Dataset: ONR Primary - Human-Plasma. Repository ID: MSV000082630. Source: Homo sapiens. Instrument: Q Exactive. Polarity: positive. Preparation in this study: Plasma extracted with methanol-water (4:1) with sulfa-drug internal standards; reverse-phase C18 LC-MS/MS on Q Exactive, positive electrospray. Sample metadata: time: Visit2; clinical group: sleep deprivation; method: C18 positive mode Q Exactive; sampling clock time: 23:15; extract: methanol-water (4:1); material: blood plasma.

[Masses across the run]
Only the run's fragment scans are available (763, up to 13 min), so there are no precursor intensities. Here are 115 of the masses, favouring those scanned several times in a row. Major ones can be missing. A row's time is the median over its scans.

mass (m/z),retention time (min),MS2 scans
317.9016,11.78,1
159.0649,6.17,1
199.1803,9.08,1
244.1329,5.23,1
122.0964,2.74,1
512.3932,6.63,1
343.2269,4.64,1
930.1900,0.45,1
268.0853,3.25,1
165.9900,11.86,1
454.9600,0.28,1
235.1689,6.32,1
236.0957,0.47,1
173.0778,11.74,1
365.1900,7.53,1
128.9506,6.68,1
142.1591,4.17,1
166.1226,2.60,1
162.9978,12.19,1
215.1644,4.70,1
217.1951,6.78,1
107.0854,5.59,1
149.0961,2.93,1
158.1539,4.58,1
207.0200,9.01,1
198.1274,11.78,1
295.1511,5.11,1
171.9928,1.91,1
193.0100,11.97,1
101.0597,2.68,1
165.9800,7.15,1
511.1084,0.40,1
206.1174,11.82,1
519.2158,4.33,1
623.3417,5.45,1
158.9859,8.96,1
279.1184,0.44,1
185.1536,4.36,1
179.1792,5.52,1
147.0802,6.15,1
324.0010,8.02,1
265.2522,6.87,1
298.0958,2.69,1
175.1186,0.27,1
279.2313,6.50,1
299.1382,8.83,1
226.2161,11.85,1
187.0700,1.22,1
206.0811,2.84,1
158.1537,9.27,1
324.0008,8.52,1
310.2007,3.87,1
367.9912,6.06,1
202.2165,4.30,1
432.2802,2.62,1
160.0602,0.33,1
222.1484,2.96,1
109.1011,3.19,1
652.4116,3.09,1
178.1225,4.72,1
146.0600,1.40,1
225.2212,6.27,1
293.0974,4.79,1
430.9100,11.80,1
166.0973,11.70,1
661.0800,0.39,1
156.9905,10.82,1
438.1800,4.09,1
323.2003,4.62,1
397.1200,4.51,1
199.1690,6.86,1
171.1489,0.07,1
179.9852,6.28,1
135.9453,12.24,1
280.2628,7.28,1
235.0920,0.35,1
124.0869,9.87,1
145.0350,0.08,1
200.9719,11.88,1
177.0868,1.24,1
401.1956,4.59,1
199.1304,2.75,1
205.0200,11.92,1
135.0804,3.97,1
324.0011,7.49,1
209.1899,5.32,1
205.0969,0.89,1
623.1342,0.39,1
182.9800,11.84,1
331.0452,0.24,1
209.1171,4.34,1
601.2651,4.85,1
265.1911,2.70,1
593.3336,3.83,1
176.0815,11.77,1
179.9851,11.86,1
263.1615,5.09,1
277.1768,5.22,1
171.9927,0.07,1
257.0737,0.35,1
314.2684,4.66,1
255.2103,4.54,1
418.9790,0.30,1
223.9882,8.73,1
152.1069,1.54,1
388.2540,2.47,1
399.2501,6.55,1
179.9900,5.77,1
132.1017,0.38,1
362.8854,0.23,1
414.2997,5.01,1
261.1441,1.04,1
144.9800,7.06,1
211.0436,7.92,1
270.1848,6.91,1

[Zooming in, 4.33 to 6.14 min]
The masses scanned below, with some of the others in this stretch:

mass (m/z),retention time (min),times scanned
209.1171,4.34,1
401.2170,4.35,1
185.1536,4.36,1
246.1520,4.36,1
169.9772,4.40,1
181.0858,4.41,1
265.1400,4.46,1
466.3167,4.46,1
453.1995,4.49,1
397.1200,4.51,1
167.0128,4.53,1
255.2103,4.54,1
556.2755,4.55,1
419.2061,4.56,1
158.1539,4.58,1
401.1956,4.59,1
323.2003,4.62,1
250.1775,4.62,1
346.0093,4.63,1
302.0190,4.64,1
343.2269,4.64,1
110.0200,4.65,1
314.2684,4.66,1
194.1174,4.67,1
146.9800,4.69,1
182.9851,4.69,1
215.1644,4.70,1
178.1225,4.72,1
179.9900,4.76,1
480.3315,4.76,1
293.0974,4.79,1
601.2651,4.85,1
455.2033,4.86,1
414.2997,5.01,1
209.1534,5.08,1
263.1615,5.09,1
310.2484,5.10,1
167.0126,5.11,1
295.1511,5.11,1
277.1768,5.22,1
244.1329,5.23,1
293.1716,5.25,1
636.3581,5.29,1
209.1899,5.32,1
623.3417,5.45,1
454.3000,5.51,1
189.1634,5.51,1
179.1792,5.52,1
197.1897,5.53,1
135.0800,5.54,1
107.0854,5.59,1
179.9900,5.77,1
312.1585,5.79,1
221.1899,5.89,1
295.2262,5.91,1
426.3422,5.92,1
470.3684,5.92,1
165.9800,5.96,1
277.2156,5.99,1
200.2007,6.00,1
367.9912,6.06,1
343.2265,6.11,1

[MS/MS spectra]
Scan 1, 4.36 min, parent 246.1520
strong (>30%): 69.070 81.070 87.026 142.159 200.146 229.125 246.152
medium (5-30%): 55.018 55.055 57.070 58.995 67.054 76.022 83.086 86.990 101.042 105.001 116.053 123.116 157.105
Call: Likely 2-octyl-1,3-thiazolidine-4-carboxylic acid, CCCCCCCCC1NC(C(=O)O)CS1 (C12H23NO2S, [M+H]+). (p = 0.70). Likely class: Carboxylic acids and derivatives.
Peak assignments: 246.152 = C12H24NO2S+ precursor; 229.125 = C12H21O2S+ (NH3 lost); 200.146 = C11H22NS+ (CH2O2 lost); 157.105 = C9H17S+ (C3H7NO2 lost); 142.159 = C9H20N+ (C3H4O2S lost); 123.116 = C9H15+ (C3H9NO2S lost); 116.053 = C5H10NS+ (C7H14O2 lost); 105.001 = C3H5O2S+ (C9H19N lost); 101.042 = C5H9S+ (C7H15NO2 lost); 87.026 = C4H7S+ (C8H17NO2 lost); 86.990 = C3H3OS+ (C9H21NO lost); 83.086 = C6H11+ (C6H13NO2S lost); 81.070 = C6H9+ (C6H15NO2S lost); 76.022 = C2H6NS+ (C10H18O2 lost); 69.070 = C5H9+ (C7H15NO2S lost); 67.054 = C5H7+ (C7H17NO2S lost); 58.995 = C2H3S+ (C10H21NO2 lost); 57.070 = C4H9+ from *CCCC; 55.055 = C4H7+ (C8H17NO2S lost); 55.018 = C3H3O+ (C9H21NOS lost)
Chance of each structure for C12H23NO2S [M+H]+: 2-octyl-1,3-thiazolidine-4-carboxylic acid, CCCCCCCCC1NC(C(=O)O)CS1 0.70; none of these 0.30

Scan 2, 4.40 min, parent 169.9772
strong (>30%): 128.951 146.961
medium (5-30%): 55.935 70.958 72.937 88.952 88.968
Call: Reads as inorganic or metal-containing ion. (p = 0.80)

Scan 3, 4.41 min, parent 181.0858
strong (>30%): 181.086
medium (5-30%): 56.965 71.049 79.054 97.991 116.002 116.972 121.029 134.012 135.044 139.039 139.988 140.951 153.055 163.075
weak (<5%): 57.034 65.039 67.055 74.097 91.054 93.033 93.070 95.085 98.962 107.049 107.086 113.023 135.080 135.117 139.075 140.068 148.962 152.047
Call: Likely formula C10H12O3 ([M+H]+, ion C10H13O3+). (p = 0.77).
Peak assignments: 181.086 = C10H13O3+ precursor; 163.075 = C10H11O2+ (H2O lost); 153.055 = C8H9O3+ (C2H4 lost); 139.075 = C8H11O2+ (C2H2O lost); 139.039 = C7H7O3+ (C3H6 lost); 135.080 = C9H11O+ (CH2O2 lost); 135.044 = C8H7O2+ (C2H6O lost); 121.029 = C7H5O2+ (C3H8O lost); 113.023 = C5H5O3+ (C5H8 lost); 107.086 = C8H11+ (C2H2O3 lost); 107.049 = C7H7O+ (C3H6O2 lost); 95.085 = C7H11+ (C3H2O3 lost); 93.070 = C7H9+ (C3H4O3 lost); 93.033 = C6H5O+ (C4H8O2 lost); 91.054 = C7H7+ (C3H6O3 lost); 79.054 = C6H7+ (C4H6O3 lost); 71.049 = C4H7O+ (C6H6O2 lost); 67.055 = C5H7+ (C5H6O3 lost); 65.039 = C5H5+ (C5H8O3 lost); 57.034 = C3H5O+ (C7H8O2 lost)
Chance of each structure for C10H12O3 [M+H]+: 1-(2,4-Dihydroxyphenyl)-1-butanone, CCCC(=O)c1ccc(O)cc1O 0.07; 4-hydroxy-6-[(E)-pent-1-enyl]pyran-2-one, CCCC=Cc1cc(O)cc(=O)o1 0.05; none of these 0.88

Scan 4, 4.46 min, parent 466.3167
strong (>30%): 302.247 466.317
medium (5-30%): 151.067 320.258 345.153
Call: Tentatively glycocholic acid, CC(CCC(=O)NCC(=O)O)C1CCC2C3C(O)CC4CC(O)CCC4(C)C3CC(O)C12C or a related isomer (C26H43NO6, [M+H]+). (p = 0.54). Likely class: Steroids and steroid derivatives. This scan alone may not settle the call.
Peak assignments: 466.317 = C26H44NO6+ precursor; 320.258 = C20H34NO2+ (C6H10O4 lost); 302.247 = C20H32NO+ (C6H12O5 lost)
Chance of each structure for C26H43NO6 [M+H]+: glycocholic acid, CC(CCC(=O)NCC(=O)O)C1CCC2C3C(O)CC4CC(O)CCC4(C)C3CC(O)C12C 0.07; CC(CCC(=O)NCC(=O)O)C1CCC2C3CC(O)C4C(O)CCCC4(C)C3CC(O)C12C 0.06; CC(CCC=O)C1CCC2C3C(O)CC4CC(O)(NCC(=O)O)CCC4(C)C3CC(O)C12C 0.06; CC(CCC(=O)NCC(=O)O)C1CCC2C3(O)CCC4CC(O)CCC4(C)C3CC(O)C12C 0.05; CC(CCC(=O)O)C1CCC2C3C(O)CC4CC(OC(=O)CN)CCC4(C)C3CC(O)C12C 0.05; none of these 0.71

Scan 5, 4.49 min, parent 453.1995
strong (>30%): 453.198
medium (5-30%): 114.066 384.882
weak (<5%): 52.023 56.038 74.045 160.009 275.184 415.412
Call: Tentative composition C23H30N2NaO6+. This scan alone may not settle the call.

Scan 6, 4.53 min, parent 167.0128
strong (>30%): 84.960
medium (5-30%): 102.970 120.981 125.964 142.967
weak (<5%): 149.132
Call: Reads as inorganic or metal-containing ion. (p = 0.80)

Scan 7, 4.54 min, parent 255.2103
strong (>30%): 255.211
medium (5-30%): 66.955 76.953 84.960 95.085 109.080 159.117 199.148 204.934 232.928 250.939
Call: Composition C19H27+; not identified further. This scan alone may not settle the call.

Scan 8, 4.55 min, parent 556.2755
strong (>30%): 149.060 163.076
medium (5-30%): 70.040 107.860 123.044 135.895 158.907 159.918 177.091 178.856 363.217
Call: Likely formula C27H38O11 ([M+NH4]+, ion C27H42NO11+). (p = 0.87).
Peak assignments: 363.217 = C21H31O5+ (C6H11NO6 lost); 177.091 = C11H13O2+; 163.076 = C10H11O2+; 149.060 = C9H9O2+; 123.044 = C7H7O2+

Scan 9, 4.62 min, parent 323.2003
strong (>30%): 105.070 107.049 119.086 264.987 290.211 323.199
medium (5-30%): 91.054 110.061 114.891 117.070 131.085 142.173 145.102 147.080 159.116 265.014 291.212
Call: Composition C22H27O2+; not identified further. This scan alone may not settle the call. (p = 0.97).
Peak assignments: 323.199 = C22H27O2+ precursor; 159.116 = C12H15+ (C10H12O2 lost); 147.080 = C10H11O+ (C12H16O lost); 145.102 = C11H13+ (C11H14O2 lost); 131.085 = C10H11+ (C12H16O2 lost); 119.086 = C9H11+; 117.070 = C9H9+; 107.049 = C7H7O+; 105.070 = C8H9+; 91.054 = C7H7+

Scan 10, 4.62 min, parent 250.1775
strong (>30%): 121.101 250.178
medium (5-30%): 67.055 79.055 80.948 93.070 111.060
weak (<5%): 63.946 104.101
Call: Likely formula C13H25NO2 ([M+Na]+, ion C13H25NNaO2+). (p = 0.76). Likely class: Fatty Acyls. This ion alone may not settle the call.
Peak assignments: 250.178 = C13H25NNaO2+ precursor; 121.101 = C9H13+; 93.070 = C7H9+; 79.055 = C6H7+; 67.055 = C5H7+ (C8H18NNaO2 lost)

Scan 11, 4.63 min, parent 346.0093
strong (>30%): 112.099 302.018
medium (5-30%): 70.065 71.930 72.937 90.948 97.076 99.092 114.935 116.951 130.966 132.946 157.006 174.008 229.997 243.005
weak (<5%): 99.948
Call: Reads as iron adduct ion (FeC10H14N2O8+). (p = 0.67)

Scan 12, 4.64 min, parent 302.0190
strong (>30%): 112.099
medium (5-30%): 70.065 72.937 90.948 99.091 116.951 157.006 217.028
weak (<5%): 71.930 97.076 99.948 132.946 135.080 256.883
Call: By mass alone: 99.091 C5H11N2+, 70.065 C4H8N+. Often a marker: 70.065 (proline immonium); isomers are possible.

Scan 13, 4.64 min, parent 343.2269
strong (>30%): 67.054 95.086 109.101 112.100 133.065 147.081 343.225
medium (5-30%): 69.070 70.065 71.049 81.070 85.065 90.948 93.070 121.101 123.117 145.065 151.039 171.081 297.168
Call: By mass alone: 123.117 C9H15+, 121.101 C9H13+, 109.101 C8H13+, 95.086 C7H11+, 93.070 C7H9+, 85.065 C5H9O+, 81.070 C6H9+, 71.049 C4H7O+, 70.065 C4H8N+, 69.070 C5H9+, 67.054 C5H7+.

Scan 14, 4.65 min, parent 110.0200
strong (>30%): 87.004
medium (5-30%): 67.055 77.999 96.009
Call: Reads as inorganic or metal-containing ion. This scan alone may not settle the call. (p = 0.90)

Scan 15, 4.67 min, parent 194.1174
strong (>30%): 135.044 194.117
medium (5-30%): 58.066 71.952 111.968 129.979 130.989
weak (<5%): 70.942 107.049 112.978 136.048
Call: Likely formula C11H16NO2 ([M]+, ion C11H16NO2+). (p = 0.81).
Peak assignments: 194.117 = C11H16NO2+ precursor; 135.044 = C8H7O2+ (C3H9N lost); 107.049 = C7H7O+ (C4H9NO lost); 58.066 = C3H8N+ (C8H8O2 lost)
Chance of each structure for C11H16NO2 [M]+: (4-carboxyphenyl)methyl-trimethylazanium, C[N+](C)(C)Cc1ccc(C(=O)O)cc1 0.48; (3-carboxyphenyl)methyl-trimethylazanium, C[N+](C)(C)Cc1cccc(C(=O)O)c1 0.03; none of these 0.49

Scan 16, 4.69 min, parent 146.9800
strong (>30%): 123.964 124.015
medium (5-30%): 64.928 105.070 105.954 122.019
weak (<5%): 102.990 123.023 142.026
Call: Reads as inorganic or metal-containing ion. This scan alone may not settle the call. (p = 0.77)

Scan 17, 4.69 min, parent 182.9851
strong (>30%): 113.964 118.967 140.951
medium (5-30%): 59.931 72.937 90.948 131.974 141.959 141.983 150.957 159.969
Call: Reads as inorganic or metal-containing ion. (p = 0.80)

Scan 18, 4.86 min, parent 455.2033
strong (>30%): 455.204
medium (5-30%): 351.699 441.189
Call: Composition C24H32NaO7+; not identified further. This ion alone may not settle the call.

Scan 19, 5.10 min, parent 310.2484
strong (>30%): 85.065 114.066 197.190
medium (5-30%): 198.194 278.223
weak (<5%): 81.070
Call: Ranked ion formulas (unconfirmed): C17H32N3O2+, score 0.76. Top candidate: [M+H]+ of C17H31N3O2. If C17H32N3O2+: assigned product ions: 278.223 C16H28N3O+, 197.190 C13H25O+, 114.066 C4H8N3O+, 85.065 C5H9O+, 81.070 C6H9+.

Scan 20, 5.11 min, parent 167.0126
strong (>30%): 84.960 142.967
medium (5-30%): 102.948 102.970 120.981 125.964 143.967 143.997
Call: Reads as inorganic or metal-containing ion. (p = 0.80)

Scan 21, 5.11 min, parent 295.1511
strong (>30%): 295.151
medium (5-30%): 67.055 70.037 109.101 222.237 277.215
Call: By mass alone: 109.101 C8H13+, 67.055 C5H7+.

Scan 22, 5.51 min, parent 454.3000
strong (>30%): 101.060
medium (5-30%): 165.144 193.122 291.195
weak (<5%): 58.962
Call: Ranked ion formulas (unconfirmed): C21H44NO9+, score 0.62. Top candidate: [M+NH4]+ of C21H40O9. If C21H44NO9+: fragments: 291.195 C18H27O3+, 193.122 C12H17O2+, 101.060 C5H9O2+.

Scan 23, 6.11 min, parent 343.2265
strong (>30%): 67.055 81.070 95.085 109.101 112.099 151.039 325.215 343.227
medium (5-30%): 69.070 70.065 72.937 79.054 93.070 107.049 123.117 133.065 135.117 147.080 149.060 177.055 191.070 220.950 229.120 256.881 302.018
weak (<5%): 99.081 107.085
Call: Tentatively C=CCC=CCC=CCCCCCCCc1cccc(O)c1C(=O)O or a related isomer (C22H30O3, [M+H]+). (p = 0.54).
Peak assignments: 343.227 = C22H31O3+ precursor; 325.215 = C22H29O2+ (H2O lost); 191.070 = C11H11O3+ (C11H20 lost); 177.055 = C10H9O3+ (C12H22 lost); 151.039 = C8H7O3+ (C14H24 lost); 149.060 = C9H9O2+ (C13H22O lost); 147.080 = C10H11O+ (C12H20O2 lost); 135.117 = C10H15+; 133.065 = C9H9O+; 123.117 = C9H15+; 109.101 = C8H13+; 107.085 = C8H11+; 107.049 = C7H7O+; 99.081 = C6H11O+; 95.085 = C7H11+; 93.070 = C7H9+; 81.070 = C6H9+; 79.054 = C6H7+; 69.070 = C5H9+; 67.055 = C5H7+

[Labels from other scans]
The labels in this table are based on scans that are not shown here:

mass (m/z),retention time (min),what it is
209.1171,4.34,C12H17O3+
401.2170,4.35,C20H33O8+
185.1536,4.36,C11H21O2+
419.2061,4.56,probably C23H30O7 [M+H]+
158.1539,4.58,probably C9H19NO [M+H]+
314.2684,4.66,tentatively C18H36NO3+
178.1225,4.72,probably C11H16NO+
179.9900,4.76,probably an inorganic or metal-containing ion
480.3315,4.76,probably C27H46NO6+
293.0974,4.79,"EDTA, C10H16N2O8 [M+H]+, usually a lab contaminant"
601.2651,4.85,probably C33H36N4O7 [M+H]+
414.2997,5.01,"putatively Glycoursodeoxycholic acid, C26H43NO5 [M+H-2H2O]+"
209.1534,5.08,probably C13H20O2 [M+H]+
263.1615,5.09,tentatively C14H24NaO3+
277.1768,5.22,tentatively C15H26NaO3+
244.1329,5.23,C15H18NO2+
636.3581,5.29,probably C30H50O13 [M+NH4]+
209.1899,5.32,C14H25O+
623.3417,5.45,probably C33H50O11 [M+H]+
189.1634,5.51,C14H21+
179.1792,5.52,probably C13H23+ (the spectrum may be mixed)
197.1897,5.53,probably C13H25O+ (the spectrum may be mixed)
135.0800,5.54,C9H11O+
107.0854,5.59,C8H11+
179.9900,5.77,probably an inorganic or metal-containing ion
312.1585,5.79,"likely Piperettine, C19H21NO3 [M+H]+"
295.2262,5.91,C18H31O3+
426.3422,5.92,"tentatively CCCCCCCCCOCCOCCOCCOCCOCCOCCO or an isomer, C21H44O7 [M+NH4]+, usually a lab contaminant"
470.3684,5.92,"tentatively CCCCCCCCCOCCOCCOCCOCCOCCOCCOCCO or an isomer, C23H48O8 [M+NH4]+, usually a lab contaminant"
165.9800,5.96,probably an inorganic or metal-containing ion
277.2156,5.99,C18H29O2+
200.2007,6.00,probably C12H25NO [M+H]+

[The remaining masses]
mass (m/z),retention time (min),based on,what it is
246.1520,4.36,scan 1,"likely 2-octyl-1,3-thiazolidine-4-carboxylic acid, C12H23NO2S [M+H]+"
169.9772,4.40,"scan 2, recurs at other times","probably an inorganic or metal-containing ion (perhaps background, or a peak's tail)"
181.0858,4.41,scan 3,probably C10H12O3 [M+H]+
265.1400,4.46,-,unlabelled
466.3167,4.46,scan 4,"tentatively glycocholic acid or an isomer, C26H43NO6 [M+H]+"
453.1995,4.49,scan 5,tentatively C23H30N2NaO6+
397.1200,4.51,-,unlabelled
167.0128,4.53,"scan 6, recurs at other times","probably an inorganic or metal-containing ion (perhaps background, or a peak's tail)"
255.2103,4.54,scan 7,probably C19H27+
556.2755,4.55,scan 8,probably C27H38O11 [M+NH4]+
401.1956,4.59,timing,probably [M+H-H2O]+ of the molecule that gives 419.2061 (C23H30O7)
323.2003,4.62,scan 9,probably C22H27O2+
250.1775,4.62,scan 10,probably C13H25NO2 [M+Na]+
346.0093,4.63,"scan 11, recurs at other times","probably an iron adduct ion (perhaps background, or a peak's tail)"
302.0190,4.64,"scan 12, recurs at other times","unlabelled (perhaps background, or a peak's tail)"
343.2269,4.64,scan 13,unlabelled
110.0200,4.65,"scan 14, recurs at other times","probably an inorganic or metal-containing ion (perhaps background, or a peak's tail)"
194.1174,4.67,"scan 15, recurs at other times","probably C11H16NO2 [M]+ (perhaps background, or a peak's tail)"
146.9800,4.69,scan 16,probably an inorganic or metal-containing ion
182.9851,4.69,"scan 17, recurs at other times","probably an inorganic or metal-containing ion (perhaps background, or a peak's tail)"
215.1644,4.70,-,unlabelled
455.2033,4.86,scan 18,probably C24H32NaO7+
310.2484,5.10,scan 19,unlabelled
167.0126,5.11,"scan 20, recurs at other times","probably an inorganic or metal-containing ion (perhaps background, or a peak's tail)"
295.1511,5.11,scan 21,unlabelled
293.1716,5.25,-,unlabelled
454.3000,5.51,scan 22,unlabelled
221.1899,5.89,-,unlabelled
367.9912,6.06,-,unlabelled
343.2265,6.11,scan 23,"tentatively C=CCC=CCC=CCCCCCCCc1cccc(O)c1C(=O)O or an isomer, C22H30O3 [M+H]+"

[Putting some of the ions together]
- At 4.56 min, 2 masses probably come from one molecule, C23H30O7: 419.2061 [M+H]+ and 401.1956 [M+H-H2O]+.